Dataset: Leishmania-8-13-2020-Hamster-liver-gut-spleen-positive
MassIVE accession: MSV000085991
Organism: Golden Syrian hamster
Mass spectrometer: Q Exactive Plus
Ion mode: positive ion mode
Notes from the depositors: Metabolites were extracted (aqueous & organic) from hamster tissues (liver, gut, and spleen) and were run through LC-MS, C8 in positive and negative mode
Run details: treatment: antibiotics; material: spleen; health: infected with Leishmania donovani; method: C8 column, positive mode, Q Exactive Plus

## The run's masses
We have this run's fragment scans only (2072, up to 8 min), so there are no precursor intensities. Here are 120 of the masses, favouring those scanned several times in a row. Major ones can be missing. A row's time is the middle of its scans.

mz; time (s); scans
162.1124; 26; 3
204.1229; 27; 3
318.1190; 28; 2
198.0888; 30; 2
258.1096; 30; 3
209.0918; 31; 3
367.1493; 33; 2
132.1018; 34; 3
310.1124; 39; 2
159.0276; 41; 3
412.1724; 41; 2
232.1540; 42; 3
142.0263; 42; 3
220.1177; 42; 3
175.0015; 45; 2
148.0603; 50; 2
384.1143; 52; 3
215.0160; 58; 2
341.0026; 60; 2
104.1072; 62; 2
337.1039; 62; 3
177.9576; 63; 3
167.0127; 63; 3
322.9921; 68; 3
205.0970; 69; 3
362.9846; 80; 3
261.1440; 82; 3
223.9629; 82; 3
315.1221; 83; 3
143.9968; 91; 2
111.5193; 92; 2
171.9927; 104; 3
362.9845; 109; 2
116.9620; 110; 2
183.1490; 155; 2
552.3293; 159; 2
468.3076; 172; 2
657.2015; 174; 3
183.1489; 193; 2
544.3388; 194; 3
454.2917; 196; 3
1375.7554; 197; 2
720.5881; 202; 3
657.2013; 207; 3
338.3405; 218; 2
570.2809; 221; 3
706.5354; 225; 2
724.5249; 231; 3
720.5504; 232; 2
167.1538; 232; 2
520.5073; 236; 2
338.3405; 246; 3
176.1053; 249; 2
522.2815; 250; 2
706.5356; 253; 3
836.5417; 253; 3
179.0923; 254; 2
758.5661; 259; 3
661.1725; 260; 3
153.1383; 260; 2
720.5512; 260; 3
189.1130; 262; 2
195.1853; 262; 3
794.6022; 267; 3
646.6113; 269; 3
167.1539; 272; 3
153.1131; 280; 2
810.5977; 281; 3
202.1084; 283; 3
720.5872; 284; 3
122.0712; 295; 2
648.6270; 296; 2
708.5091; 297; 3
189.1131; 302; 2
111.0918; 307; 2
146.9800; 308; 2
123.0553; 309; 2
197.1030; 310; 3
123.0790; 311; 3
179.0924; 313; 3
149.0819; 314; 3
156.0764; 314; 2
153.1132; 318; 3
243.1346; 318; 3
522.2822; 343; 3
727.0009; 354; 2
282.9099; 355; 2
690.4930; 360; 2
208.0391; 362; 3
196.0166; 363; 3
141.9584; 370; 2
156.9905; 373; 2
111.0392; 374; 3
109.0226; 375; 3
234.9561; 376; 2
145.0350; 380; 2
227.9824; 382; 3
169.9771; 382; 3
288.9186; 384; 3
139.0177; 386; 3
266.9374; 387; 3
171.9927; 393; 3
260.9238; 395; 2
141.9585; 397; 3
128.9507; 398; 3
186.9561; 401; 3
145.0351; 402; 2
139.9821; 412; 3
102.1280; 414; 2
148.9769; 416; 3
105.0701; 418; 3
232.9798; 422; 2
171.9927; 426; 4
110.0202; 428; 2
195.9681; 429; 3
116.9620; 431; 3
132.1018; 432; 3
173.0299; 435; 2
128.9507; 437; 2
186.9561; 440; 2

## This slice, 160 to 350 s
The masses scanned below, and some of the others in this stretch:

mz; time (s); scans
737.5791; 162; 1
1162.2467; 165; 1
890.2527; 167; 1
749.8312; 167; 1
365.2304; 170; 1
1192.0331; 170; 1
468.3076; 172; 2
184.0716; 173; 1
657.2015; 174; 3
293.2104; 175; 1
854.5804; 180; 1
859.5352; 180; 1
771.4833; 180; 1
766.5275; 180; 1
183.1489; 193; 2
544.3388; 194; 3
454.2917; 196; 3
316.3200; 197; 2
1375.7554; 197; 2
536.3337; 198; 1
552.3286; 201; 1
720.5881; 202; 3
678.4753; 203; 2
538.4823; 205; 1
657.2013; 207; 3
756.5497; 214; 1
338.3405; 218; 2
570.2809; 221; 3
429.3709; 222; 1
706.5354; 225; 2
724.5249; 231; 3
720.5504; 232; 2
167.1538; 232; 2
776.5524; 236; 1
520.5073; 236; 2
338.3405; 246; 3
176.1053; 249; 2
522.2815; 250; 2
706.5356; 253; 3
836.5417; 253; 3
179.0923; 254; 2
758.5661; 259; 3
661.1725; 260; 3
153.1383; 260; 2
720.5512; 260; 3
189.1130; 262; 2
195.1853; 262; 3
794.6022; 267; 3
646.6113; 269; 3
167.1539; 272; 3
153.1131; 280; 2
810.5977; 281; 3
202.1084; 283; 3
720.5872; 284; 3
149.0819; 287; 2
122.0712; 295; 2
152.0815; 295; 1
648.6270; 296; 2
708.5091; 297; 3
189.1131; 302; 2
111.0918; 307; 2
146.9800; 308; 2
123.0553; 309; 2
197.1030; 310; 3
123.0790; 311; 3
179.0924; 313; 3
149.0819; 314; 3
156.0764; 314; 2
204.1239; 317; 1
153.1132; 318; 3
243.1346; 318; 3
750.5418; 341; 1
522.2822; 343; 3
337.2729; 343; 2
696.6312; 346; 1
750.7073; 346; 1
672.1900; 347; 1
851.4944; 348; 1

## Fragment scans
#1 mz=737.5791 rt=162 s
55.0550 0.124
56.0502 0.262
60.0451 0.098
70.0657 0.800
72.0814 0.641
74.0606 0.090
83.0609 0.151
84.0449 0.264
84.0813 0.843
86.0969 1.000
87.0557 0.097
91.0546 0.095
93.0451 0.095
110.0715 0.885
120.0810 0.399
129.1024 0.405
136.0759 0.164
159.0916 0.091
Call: Fragments with one fitting formula: 159.0916 C10H11N2+, 120.0810 C8H10N+, 110.0715 C5H8N3+, 93.0451 C5H5N2+, 91.0546 C7H7+, 87.0557 C3H7N2O+, 86.0969 C5H12N+, 84.0813 C5H10N+, 84.0449 C4H6NO+, 83.0609 C4H7N2+, 74.0606 C3H8NO+, 72.0814 C4H10N+, 70.0657 C4H8N+, 60.0451 C2H6NO+, 56.0502 C3H6N+, 55.0550 C4H7+. Formula: undetermined. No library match.

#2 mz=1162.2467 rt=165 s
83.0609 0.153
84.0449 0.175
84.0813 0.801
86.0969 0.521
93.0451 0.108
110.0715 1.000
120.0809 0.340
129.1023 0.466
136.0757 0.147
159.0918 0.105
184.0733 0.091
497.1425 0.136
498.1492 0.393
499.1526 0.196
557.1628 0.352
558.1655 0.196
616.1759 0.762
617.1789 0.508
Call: Fragments with one fitting formula: 159.0918 C10H11N2+, 120.0809 C8H10N+, 110.0715 C5H8N3+, 93.0451 C5H5N2+, 86.0969 C5H12N+, 84.0813 C5H10N+, 84.0449 C4H6NO+, 83.0609 C4H7N2+. Formula: undetermined. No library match.

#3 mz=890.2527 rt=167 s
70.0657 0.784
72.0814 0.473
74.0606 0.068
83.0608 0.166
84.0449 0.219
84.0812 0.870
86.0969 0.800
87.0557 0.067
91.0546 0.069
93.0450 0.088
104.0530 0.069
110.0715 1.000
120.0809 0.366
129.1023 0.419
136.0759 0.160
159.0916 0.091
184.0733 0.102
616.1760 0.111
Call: Fragments with one fitting formula: 159.0916 C10H11N2+, 120.0809 C8H10N+, 110.0715 C5H8N3+, 93.0450 C5H5N2+, 91.0546 C7H7+, 87.0557 C3H7N2O+, 86.0969 C5H12N+, 84.0812 C5H10N+, 84.0449 C4H6NO+, 83.0608 C4H7N2+, 74.0606 C3H8NO+, 72.0814 C4H10N+, 70.0657 C4H8N+. Formula: undetermined. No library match.

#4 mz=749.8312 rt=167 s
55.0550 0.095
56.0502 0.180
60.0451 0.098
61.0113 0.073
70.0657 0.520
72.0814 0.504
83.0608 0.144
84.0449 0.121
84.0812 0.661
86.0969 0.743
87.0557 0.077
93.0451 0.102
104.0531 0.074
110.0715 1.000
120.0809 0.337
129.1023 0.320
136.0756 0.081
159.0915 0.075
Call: Fragments with one fitting formula: 159.0915 C10H11N2+, 120.0809 C8H10N+, 110.0715 C5H8N3+, 93.0451 C5H5N2+, 87.0557 C3H7N2O+, 86.0969 C5H12N+, 84.0812 C5H10N+, 84.0449 C4H6NO+, 83.0608 C4H7N2+, 72.0814 C4H10N+, 70.0657 C4H8N+, 60.0451 C2H6NO+, 56.0502 C3H6N+, 55.0550 C4H7+. Formula: undetermined. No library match.

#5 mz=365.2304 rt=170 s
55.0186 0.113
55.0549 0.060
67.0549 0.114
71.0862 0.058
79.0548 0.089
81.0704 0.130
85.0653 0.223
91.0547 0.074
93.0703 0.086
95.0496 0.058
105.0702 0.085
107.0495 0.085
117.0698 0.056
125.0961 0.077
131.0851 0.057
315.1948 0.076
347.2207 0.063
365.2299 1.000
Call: Mass differences fit H2O to 347.2207. Fragments with one fitting formula: 131.0851 C10H11+, 117.0698 C9H9+, 107.0495 C7H7O+, 105.0702 C8H9+, 95.0496 C6H7O+, 93.0703 C7H9+, 91.0547 C7H7+, 85.0653 C5H9O+, 81.0704 C6H9+, 79.0548 C6H7+, 71.0862 C5H11+, 67.0549 C5H7+, 55.0549 C4H7+, 55.0186 C3H3O+. Formula: undetermined. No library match.

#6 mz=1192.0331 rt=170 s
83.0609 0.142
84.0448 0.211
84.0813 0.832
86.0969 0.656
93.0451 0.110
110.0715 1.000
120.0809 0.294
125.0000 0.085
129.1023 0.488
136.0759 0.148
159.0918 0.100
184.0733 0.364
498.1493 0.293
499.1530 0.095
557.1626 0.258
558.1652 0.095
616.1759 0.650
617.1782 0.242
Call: Fragments with one fitting formula: 159.0918 C10H11N2+, 120.0809 C8H10N+, 110.0715 C5H8N3+, 93.0451 C5H5N2+, 86.0969 C5H12N+, 84.0813 C5H10N+, 84.0448 C4H6NO+, 83.0609 C4H7N2+. Formula: undetermined. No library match.

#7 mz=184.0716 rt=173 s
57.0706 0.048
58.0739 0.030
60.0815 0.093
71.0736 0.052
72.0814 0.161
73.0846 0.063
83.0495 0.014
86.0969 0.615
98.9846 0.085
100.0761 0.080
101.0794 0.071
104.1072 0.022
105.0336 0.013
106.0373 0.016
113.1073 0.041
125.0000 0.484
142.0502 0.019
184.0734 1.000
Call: The ion is C5H15NO4P+. (p = 1.00).
Peak assignments:
  m/z 57.0706 C4H9+
  m/z 60.0815 C3H10N+
  m/z 72.0814 C4H10N+
  m/z 86.0969 C5H12N+
  m/z 98.9846 H4O4P+
  m/z 100.0761 C5H10NO+
  m/z 125.0000 C2H6O4P+
  m/z 184.0734 C5H15NO4P+ (precursor)
Chance of each structure for C5H14NO4P [M]+:
  Phosphocholine, C[N+](C)(C)CCOP(=O)([O-])O, p=0.47
  none of these, p=0.53

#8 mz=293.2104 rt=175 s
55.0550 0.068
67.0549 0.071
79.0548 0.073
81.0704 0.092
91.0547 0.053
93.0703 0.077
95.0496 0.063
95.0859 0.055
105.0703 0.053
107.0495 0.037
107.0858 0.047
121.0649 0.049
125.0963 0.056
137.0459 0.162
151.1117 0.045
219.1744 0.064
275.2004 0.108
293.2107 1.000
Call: The ion is C18H29O3+. (p = 1.00).
Peak assignments:
  m/z 55.0550 C4H7+
  m/z 67.0549 C5H7+
  m/z 79.0548 C6H7+
  m/z 81.0704 C6H9+
  m/z 91.0547 C7H7+
  m/z 93.0703 C7H9+
  m/z 95.0496 C6H7O+
  m/z 95.0859 C7H11+
  m/z 105.0703 C8H9+
  m/z 107.0495 C7H7O+
  m/z 107.0858 C8H11+
  m/z 121.0649 C8H9O+
  m/z 125.0963 C8H13O+
  m/z 151.1117 C10H15O+
  m/z 219.1744 C15H23O+
  m/z 275.2004 C18H27O2+
  m/z 293.2107 C18H29O3+ (precursor)

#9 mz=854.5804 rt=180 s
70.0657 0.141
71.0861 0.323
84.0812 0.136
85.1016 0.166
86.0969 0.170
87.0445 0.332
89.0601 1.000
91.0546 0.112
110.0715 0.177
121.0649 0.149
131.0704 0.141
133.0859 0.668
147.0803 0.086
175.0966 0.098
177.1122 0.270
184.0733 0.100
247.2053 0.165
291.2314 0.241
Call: Likely CCCCCCCCCc1ccc(OCCOCCOCCOCCOCCOCCOCCOCCOCCOCCOCCOCCOCCOCCO)cc1 (C43H80O15, [M+NH4]+). (p = 0.78).
Peak assignments:
  m/z 71.0861 C5H11+
  m/z 85.1016 C6H13+
  m/z 87.0445 C4H7O2+
  m/z 89.0601 C4H9O2+
  m/z 91.0546 C7H7+ benzyl/tropylium
  m/z 121.0649 C8H9O+
  m/z 131.0704 C6H11O3+
  m/z 133.0859 C6H13O3+
  m/z 147.0803 C10H11O+
  m/z 175.0966 C8H15O4+
  m/z 177.1122 C8H17O4+
  m/z 247.2053 C17H27O+
  m/z 291.2314 C19H31O2+
Chance of each structure for C43H80O15 [M+NH4]+:
  CCCCCCCCCc1ccc(OCCOCCOCCOCCOCCOCCOCCOCCOCCOCCOCCOCCOCCOCCO)cc1, p=0.78
  none of these, p=0.22

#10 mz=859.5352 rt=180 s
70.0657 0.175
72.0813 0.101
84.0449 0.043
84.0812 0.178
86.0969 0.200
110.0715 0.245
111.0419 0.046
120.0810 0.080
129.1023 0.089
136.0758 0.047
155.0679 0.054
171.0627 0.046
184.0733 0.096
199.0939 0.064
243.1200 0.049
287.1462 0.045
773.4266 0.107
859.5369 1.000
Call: Elutes with scan 9, and the two masses fit one molecule, C43H80O15, as [M+NH4]+ there and [M+Na]+ here. Going by this scan only: Fragments with one fitting formula: 120.0810 C8H10N+, 110.0715 C5H8N3+, 86.0969 C5H12N+, 84.0812 C5H10N+, 84.0449 C4H6NO+, 72.0813 C4H10N+, 70.0657 C4H8N+. Formula: undetermined. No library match.

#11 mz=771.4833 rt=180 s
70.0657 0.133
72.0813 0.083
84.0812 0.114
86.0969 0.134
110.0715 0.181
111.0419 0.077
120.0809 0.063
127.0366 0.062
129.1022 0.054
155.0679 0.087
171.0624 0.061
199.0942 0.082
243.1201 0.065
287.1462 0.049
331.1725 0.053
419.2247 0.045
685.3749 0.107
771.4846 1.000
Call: Fragments with one fitting formula: 120.0809 C8H10N+, 110.0715 C5H8N3+, 86.0969 C5H12N+, 84.0812 C5H10N+, 72.0813 C4H10N+, 70.0657 C4H8N+. Formula: undetermined. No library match.

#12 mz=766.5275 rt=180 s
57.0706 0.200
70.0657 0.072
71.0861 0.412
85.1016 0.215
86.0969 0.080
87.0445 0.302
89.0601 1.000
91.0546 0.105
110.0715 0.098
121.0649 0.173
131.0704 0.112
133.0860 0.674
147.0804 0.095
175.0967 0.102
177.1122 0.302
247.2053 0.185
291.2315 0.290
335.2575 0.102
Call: [M+NH4]+ of C39H72O13; a weak lead is CCCCCCCCCc1ccc(OCCOCCOCCOCCOCCOCCOCCOCCOCCOCCOCCOCCO)cc1 or something close to it. (p = 0.52).
Peak assignments:
  m/z 57.0706 C4H9+
  m/z 71.0861 C5H11+
  m/z 85.1016 C6H13+
  m/z 87.0445 C4H7O2+
  m/z 89.0601 C4H9O2+
  m/z 91.0546 C7H7+
  m/z 121.0649 C8H9O+
  m/z 131.0704 C6H11O3+
  m/z 133.0860 C6H13O3+
  m/z 147.0804 C10H11O+
  m/z 175.0967 C8H15O4+
  m/z 177.1122 C8H17O4+
  m/z 247.2053 C17H27O+
  m/z 291.2315 C19H31O2+
  m/z 335.2575 C21H35O3+
Chance of each structure for C39H72O13 [M+NH4]+:
  CCCCCCCCCc1ccc(OCCOCCOCCOCCOCCOCCOCCOCCOCCOCCOCCOCCO)cc1, p=0.33
  CCCCCCC(C)(C)c1ccc(OCCOCCOCCOCCOCCOCCOCCOCCOCCOCCOCCOCCO)cc1, p=0.04
  none of these, p=0.63

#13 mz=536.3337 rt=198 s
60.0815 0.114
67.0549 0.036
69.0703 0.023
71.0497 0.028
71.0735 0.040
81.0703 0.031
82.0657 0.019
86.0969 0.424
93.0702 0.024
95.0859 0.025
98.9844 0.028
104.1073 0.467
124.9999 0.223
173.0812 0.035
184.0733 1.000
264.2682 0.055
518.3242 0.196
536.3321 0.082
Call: A weak lead: LPC 18:2;O, C26H50NO8P, [M+H]+. (p = 0.93).
Peak assignments:
  m/z 60.0815 C3H10N+
  m/z 86.0969 C5H12N+
  m/z 104.1073 C5H14NO+
  m/z 124.9999 C2H6O4P+
  m/z 184.0733 C5H15NO4P+
  m/z 264.2682 C18H34N+
  m/z 518.3242 C26H49NO7P+
  m/z 536.3321 C26H51NO8P+ (precursor)

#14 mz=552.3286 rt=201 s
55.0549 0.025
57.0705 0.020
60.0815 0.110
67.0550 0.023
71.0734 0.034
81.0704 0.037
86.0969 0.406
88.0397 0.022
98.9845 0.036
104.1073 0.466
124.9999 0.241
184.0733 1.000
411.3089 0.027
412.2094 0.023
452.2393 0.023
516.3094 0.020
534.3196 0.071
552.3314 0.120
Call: A weak lead: LPC 18:2;O2, C26H50NO9P, [M+H]+. (p = 0.89).
Peak assignments:
  m/z 60.0815 C3H10N+
  m/z 86.0969 C5H12N+
  m/z 104.1073 C5H14NO+
  m/z 124.9999 C2H6O4P+
  m/z 184.0733 C5H15NO4P+
  m/z 534.3196 C26H49NO8P+
  m/z 552.3314 C26H51NO9P+ (precursor)

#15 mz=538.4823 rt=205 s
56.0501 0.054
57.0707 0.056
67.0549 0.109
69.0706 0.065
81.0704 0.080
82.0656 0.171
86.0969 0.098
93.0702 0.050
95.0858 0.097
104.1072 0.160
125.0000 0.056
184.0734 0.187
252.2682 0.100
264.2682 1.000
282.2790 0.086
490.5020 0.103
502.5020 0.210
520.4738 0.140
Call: The ion is C33H64NO4+. (p = 0.99).
Peak assignments:
  m/z 56.0501 C3H6N+
  m/z 57.0707 C4H9+
  m/z 67.0549 C5H7+
  m/z 69.0706 C5H9+
  m/z 81.0704 C6H9+
  m/z 82.0656 C5H8N+
  m/z 86.0969 C5H12N+
  m/z 93.0702 C7H9+
  m/z 95.0858 C7H11+
  m/z 104.1072 C5H14NO+
  m/z 252.2682 C17H34N+
  m/z 264.2682 C18H34N+
  m/z 282.2790 C18H36NO+
  m/z 520.4738 C33H62NO3+

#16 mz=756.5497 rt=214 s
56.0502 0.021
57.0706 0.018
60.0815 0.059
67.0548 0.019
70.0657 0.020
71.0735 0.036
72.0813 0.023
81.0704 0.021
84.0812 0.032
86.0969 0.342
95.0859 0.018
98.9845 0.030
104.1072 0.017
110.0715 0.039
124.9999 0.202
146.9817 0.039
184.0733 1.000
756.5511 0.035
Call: Lipid PC 34:3 (C42H78NO8P, [M+H]+); chains and positions are not fixed. (p = 0.97).
Peak assignments:
  m/z 60.0815 C3H10N+
  m/z 86.0969 C5H12N+
  m/z 124.9999 C2H6O4P+
  m/z 184.0733 C5H15NO4P+
  m/z 756.5511 C42H79NO8P+ (precursor)

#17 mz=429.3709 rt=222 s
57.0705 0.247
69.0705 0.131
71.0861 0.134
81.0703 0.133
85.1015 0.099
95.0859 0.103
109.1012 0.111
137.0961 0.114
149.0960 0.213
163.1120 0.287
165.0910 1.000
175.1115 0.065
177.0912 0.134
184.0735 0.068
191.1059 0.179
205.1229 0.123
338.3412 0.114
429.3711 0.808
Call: Candidate ion formulas, none certain: C29H49O2+, score 0.74. Assuming C29H49O2+: assigned ions: 205.1229 C13H17O2+, 177.0912 C11H13O2+, 175.1115 C12H15O+, 165.0910 C10H13O2+, 163.1120 C11H15O+, 149.0960 C10H13O+, 137.0961 C9H13O+, 109.1012 C8H13+, 95.0859 C7H11+, 85.1015 C6H13+, 81.0703 C6H9+, 71.0861 C5H11+, 69.0705 C5H9+, 57.0705 C4H9+. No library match.

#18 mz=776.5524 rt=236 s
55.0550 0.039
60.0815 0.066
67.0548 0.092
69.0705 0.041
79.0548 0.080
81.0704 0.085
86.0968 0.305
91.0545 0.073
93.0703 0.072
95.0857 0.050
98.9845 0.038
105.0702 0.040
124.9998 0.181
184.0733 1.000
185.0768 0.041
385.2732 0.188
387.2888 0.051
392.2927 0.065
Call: Ion formula probably C45H79NO7P+.
Peak assignments:
  m/z 60.0815 C3H10N+
  m/z 67.0548 C5H7+
  m/z 69.0705 C5H9+
  m/z 79.0548 C6H7+
  m/z 81.0704 C6H9+
  m/z 86.0968 C5H12N+
  m/z 91.0545 C7H7+
  m/z 93.0703 C7H9+
  m/z 95.0857 C7H11+
  m/z 105.0702 C8H9+
  m/z 124.9998 C2H6O4P+
  m/z 184.0733 C5H15NO4P+
  m/z 387.2888 C25H39O3+
  m/z 392.2927 C20H43NO4P+

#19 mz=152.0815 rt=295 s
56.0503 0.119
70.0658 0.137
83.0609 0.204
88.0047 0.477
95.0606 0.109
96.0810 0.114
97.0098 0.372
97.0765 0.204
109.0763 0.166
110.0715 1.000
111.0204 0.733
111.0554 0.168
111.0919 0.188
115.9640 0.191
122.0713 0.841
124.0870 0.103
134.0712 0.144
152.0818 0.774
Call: The ion is C7H10N3O+. (p = 0.99).
Peak assignments:
  m/z 56.0503 C3H6N+
  m/z 70.0658 C4H8N+
  m/z 83.0609 C4H7N2+
  m/z 95.0606 C5H7N2+
  m/z 96.0810 C6H10N+
  m/z 97.0765 C5H9N2+
  m/z 109.0763 C6H9N2+
  m/z 110.0715 C5H8N3+
  m/z 111.0554 C5H7N2O+
  m/z 122.0713 C6H8N3+
  m/z 124.0870 C6H10N3+
  m/z 134.0712 C7H8N3+
  m/z 152.0818 C7H10N3O+ (precursor)

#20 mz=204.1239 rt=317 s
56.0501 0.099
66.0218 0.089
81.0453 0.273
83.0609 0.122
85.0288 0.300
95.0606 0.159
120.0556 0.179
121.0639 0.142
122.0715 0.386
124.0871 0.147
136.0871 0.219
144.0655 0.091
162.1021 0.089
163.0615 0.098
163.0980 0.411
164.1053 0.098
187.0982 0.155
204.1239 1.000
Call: The ion is C10H14N5+. (p = 0.97).
Peak assignments:
  m/z 56.0501 C3H6N+
  m/z 66.0218 C3H2N2+•
  m/z 81.0453 C4H5N2+
  m/z 83.0609 C4H7N2+
  m/z 95.0606 C5H7N2+
  m/z 120.0556 C6H6N3+
  m/z 121.0639 C6H7N3+•
  m/z 122.0715 C6H8N3+
  m/z 124.0871 C6H10N3+
  m/z 136.0871 C7H10N3+
  m/z 162.1021 C9H12N3+
  m/z 163.0980 C8H11N4+
  m/z 164.1053 C8H12N4+•
  m/z 187.0982 C10H11N4+
  m/z 204.1239 C10H14N5+ (precursor)

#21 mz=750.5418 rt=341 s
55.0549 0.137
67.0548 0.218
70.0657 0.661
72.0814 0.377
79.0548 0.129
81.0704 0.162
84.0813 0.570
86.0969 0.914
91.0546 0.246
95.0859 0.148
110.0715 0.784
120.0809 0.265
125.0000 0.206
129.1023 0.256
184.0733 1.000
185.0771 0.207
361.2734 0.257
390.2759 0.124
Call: Ion formula probably C43H77NO7P+. This scan alone may not settle the call. (p = 0.77).
Peak assignments:
  m/z 55.0549 C4H7+
  m/z 67.0548 C5H7+
  m/z 70.0657 C4H8N+
  m/z 72.0814 C4H10N+
  m/z 79.0548 C6H7+
  m/z 81.0704 C6H9+
  m/z 84.0813 C5H10N+
  m/z 86.0969 C5H12N+
  m/z 91.0546 C7H7+
  m/z 95.0859 C7H11+
  m/z 120.0809 C8H10N+
  m/z 125.0000 C2H6O4P+
  m/z 184.0733 C5H15NO4P+
  m/z 361.2734 C23H37O3+
  m/z 390.2759 C20H41NO4P+

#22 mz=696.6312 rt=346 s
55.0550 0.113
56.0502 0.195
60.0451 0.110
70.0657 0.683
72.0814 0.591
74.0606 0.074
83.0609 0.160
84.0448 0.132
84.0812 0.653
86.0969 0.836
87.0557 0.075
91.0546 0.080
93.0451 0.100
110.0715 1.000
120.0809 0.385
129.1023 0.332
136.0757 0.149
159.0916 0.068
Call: Fragments with one fitting formula: 159.0916 C10H11N2+, 120.0809 C8H10N+, 110.0715 C5H8N3+, 93.0451 C5H5N2+, 91.0546 C7H7+, 87.0557 C3H7N2O+, 86.0969 C5H12N+, 84.0812 C5H10N+, 84.0448 C4H6NO+, 83.0609 C4H7N2+, 74.0606 C3H8NO+, 72.0814 C4H10N+, 70.0657 C4H8N+, 60.0451 C2H6NO+, 56.0502 C3H6N+, 55.0550 C4H7+. Formula: undetermined. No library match.

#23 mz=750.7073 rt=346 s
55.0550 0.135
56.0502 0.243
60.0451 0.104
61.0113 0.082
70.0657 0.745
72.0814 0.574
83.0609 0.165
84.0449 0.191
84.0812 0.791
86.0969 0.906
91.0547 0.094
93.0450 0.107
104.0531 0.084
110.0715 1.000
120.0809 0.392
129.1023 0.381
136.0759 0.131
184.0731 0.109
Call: Fragments with one fitting formula: 120.0809 C8H10N+, 110.0715 C5H8N3+, 93.0450 C5H5N2+, 91.0547 C7H7+, 86.0969 C5H12N+, 84.0812 C5H10N+, 84.0449 C4H6NO+, 83.0609 C4H7N2+, 72.0814 C4H10N+, 70.0657 C4H8N+, 60.0451 C2H6NO+, 56.0502 C3H6N+, 55.0550 C4H7+. Candidate ion formulas, none certain: C46H92N3O4+, score 0.19. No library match.

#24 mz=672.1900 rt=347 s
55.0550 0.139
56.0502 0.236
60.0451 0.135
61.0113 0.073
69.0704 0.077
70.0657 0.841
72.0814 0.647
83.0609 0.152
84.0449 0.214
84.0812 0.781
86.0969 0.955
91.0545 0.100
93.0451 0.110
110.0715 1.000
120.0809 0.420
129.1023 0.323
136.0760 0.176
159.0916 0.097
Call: Fragments with one fitting formula: 159.0916 C10H11N2+, 120.0809 C8H10N+, 110.0715 C5H8N3+, 93.0451 C5H5N2+, 91.0545 C7H7+, 86.0969 C5H12N+, 84.0812 C5H10N+, 84.0449 C4H6NO+, 83.0609 C4H7N2+, 72.0814 C4H10N+, 70.0657 C4H8N+, 69.0704 C5H9+, 60.0451 C2H6NO+, 56.0502 C3H6N+, 55.0550 C4H7+. Formula: undetermined. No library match.

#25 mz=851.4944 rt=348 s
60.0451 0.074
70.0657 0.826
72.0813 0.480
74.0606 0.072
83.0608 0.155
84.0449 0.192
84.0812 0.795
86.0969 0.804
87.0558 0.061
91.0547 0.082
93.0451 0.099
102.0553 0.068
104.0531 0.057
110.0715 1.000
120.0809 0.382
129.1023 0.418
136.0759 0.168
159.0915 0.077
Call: Fragments with one fitting formula: 159.0915 C10H11N2+, 120.0809 C8H10N+, 110.0715 C5H8N3+, 102.0553 C4H8NO2+, 93.0451 C5H5N2+, 91.0547 C7H7+, 87.0558 C3H7N2O+, 86.0969 C5H12N+, 84.0812 C5H10N+, 84.0449 C4H6NO+, 83.0608 C4H7N2+, 74.0606 C3H8NO+, 72.0813 C4H10N+, 70.0657 C4H8N+, 60.0451 C2H6NO+. Formula: undetermined. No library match.

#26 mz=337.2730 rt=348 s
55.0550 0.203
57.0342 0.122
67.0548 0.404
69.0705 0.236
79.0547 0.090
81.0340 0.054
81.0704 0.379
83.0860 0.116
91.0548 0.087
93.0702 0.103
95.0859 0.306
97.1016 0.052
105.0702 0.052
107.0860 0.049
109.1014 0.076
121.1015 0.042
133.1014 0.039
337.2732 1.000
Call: Lipid MG 18:2 (C21H38O4, [M+H-H2O]+); chains and positions are not fixed. (p = 0.91).
Peak assignments:
  m/z 55.0550 C4H7+
  m/z 57.0342 C3H5O+
  m/z 67.0548 C5H7+
  m/z 69.0705 C5H9+
  m/z 79.0547 C6H7+
  m/z 81.0340 C5H5O+
  m/z 81.0704 C6H9+
  m/z 83.0860 C6H11+
  m/z 91.0548 C7H7+
  m/z 93.0702 C7H9+
  m/z 95.0859 C7H11+
  m/z 97.1016 C7H13+
  m/z 105.0702 C8H9+
  m/z 107.0860 C8H11+
  m/z 109.1014 C8H13+
  m/z 121.1015 C9H13+
  m/z 133.1014 C10H13+
  m/z 337.2732 C21H37O3+ (precursor)

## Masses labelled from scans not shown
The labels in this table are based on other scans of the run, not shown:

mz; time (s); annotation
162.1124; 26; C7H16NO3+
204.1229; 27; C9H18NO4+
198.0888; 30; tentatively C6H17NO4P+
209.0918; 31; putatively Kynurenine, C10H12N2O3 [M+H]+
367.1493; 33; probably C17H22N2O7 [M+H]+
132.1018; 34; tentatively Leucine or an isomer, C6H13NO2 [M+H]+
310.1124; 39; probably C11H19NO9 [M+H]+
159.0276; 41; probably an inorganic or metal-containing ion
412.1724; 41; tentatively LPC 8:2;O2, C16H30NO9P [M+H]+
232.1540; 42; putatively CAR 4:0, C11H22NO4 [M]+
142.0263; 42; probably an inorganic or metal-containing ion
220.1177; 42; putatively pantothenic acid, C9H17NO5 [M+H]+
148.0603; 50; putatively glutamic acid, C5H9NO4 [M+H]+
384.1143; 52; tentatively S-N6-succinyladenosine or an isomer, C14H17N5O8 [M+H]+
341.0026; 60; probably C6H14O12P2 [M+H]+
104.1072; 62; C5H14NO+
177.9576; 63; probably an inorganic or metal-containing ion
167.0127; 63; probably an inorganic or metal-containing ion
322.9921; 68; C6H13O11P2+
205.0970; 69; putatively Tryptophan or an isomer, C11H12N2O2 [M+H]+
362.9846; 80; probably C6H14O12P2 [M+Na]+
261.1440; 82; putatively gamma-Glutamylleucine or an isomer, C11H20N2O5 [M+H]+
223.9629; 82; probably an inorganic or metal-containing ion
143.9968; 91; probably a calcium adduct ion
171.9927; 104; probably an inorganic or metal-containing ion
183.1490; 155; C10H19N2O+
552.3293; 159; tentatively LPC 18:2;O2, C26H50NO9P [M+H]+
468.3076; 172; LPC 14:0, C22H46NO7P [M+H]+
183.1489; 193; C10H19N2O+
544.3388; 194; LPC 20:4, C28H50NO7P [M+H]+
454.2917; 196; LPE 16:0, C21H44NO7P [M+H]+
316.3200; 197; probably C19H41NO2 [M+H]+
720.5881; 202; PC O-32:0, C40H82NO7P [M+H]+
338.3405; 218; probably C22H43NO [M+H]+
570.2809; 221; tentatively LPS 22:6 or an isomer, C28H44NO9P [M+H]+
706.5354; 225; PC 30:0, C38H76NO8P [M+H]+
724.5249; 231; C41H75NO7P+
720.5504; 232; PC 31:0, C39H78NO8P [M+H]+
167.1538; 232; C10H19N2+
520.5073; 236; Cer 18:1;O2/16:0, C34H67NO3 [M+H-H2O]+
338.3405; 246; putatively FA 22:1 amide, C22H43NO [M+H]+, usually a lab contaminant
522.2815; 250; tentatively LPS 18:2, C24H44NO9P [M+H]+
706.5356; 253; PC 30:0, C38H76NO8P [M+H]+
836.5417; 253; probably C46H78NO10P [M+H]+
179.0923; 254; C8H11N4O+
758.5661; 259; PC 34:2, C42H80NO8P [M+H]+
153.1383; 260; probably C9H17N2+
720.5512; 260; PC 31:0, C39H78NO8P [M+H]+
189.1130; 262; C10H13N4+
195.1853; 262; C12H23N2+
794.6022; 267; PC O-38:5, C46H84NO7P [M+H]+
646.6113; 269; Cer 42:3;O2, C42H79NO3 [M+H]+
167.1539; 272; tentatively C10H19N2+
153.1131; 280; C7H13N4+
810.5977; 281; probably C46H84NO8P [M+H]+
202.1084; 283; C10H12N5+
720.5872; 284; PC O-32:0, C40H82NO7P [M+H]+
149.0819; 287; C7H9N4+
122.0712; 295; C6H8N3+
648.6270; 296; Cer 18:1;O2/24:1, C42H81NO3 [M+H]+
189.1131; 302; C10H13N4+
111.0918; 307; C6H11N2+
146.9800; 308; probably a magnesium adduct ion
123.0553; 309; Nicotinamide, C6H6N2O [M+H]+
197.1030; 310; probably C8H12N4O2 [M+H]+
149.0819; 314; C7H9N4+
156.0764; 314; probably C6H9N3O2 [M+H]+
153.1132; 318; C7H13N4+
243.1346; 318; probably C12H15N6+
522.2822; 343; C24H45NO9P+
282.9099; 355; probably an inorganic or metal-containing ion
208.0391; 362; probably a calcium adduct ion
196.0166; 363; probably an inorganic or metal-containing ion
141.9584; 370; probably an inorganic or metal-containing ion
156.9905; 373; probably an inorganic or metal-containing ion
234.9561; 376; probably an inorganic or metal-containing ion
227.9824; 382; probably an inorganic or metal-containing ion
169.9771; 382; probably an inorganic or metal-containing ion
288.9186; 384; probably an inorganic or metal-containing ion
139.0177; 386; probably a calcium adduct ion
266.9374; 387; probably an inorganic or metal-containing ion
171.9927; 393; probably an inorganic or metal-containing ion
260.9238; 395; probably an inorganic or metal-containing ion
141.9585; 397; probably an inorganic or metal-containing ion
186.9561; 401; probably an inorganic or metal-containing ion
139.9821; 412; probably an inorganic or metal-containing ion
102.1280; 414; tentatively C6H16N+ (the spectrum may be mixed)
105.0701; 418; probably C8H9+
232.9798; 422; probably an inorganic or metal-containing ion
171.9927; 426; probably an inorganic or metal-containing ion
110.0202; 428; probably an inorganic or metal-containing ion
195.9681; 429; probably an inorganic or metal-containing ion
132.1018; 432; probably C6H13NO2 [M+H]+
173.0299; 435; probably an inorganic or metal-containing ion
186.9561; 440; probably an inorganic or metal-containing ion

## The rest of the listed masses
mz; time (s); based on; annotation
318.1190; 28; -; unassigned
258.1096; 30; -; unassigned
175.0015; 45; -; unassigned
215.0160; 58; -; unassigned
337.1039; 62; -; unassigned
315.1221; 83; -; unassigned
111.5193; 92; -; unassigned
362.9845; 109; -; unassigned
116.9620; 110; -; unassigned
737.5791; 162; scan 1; unassigned
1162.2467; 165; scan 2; unassigned
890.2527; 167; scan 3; unassigned
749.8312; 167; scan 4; unassigned
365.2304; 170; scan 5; unassigned
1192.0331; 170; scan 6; unassigned
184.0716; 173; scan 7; C5H15NO4P+
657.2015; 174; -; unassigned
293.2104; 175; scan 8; C18H29O3+
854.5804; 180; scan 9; likely CCCCCCCCCc1ccc(OCCOCCOCCOCCOCCOCCOCCOCCOCCOCCOCCOCCOCCOCCO)cc1, C43H80O15 [M+NH4]+, usually a lab contaminant
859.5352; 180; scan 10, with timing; probably [M+Na]+ of the molecule that gives 854.5804 (C43H80O15), usually a lab contaminant
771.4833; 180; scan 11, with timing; probably [M+Na]+ of the molecule that gives 766.5275 (C39H72O13), usually a lab contaminant
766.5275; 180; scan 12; tentatively CCCCCCCCCc1ccc(OCCOCCOCCOCCOCCOCCOCCOCCOCCOCCOCCOCCO)cc1 or an isomer, C39H72O13 [M+NH4]+, usually a lab contaminant
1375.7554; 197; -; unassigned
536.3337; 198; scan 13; tentatively LPC 18:2;O, C26H50NO8P [M+H]+
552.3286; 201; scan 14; tentatively LPC 18:2;O2, C26H50NO9P [M+H]+
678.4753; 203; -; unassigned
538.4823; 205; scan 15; C33H64NO4+
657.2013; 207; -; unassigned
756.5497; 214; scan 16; PC 34:3, C42H78NO8P [M+H]+
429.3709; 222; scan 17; unassigned
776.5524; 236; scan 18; tentatively C45H79NO7P+
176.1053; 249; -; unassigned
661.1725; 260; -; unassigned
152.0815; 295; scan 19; C7H10N3O+
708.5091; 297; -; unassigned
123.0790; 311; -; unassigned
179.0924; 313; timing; probably [M+H-H2O]+ of the molecule that gives 197.1030 (C8H12N4O2)
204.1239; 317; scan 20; C10H14N5+
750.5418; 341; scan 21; tentatively C43H77NO7P+
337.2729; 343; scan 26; MG 18:2, C21H38O4 [M+H-H2O]+
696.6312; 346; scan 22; unassigned
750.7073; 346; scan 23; unassigned
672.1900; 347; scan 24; unassigned
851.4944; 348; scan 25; unassigned
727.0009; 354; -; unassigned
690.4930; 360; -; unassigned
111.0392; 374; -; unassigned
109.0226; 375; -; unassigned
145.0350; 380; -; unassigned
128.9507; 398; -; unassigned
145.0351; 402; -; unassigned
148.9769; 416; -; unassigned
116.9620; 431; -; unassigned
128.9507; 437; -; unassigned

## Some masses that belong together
- At 180 s, 2 masses probably come from one molecule, likely CCCCCCCCCc1ccc(OCCOCCOCCOCCOCCOCCOCCOCCOCCOCCOCCOCCOCCOCCO)cc1 (C43H80O15), usually a lab contaminant: 854.5804 [M+NH4]+ and 859.5352 [M+Na]+.
- At 180 s, 2 masses probably come from one molecule, tentatively CCCCCCCCCc1ccc(OCCOCCOCCOCCOCCOCCOCCOCCOCCOCCOCCOCCO)cc1 or an isomer (C39H72O13), usually a lab contaminant: 766.5275 [M+NH4]+ and 771.4833 [M+Na]+.
- At 310 s, 2 masses probably come from one molecule, C8H12N4O2: 197.1030 [M+H]+ and 179.0924 [M+H-H2O]+.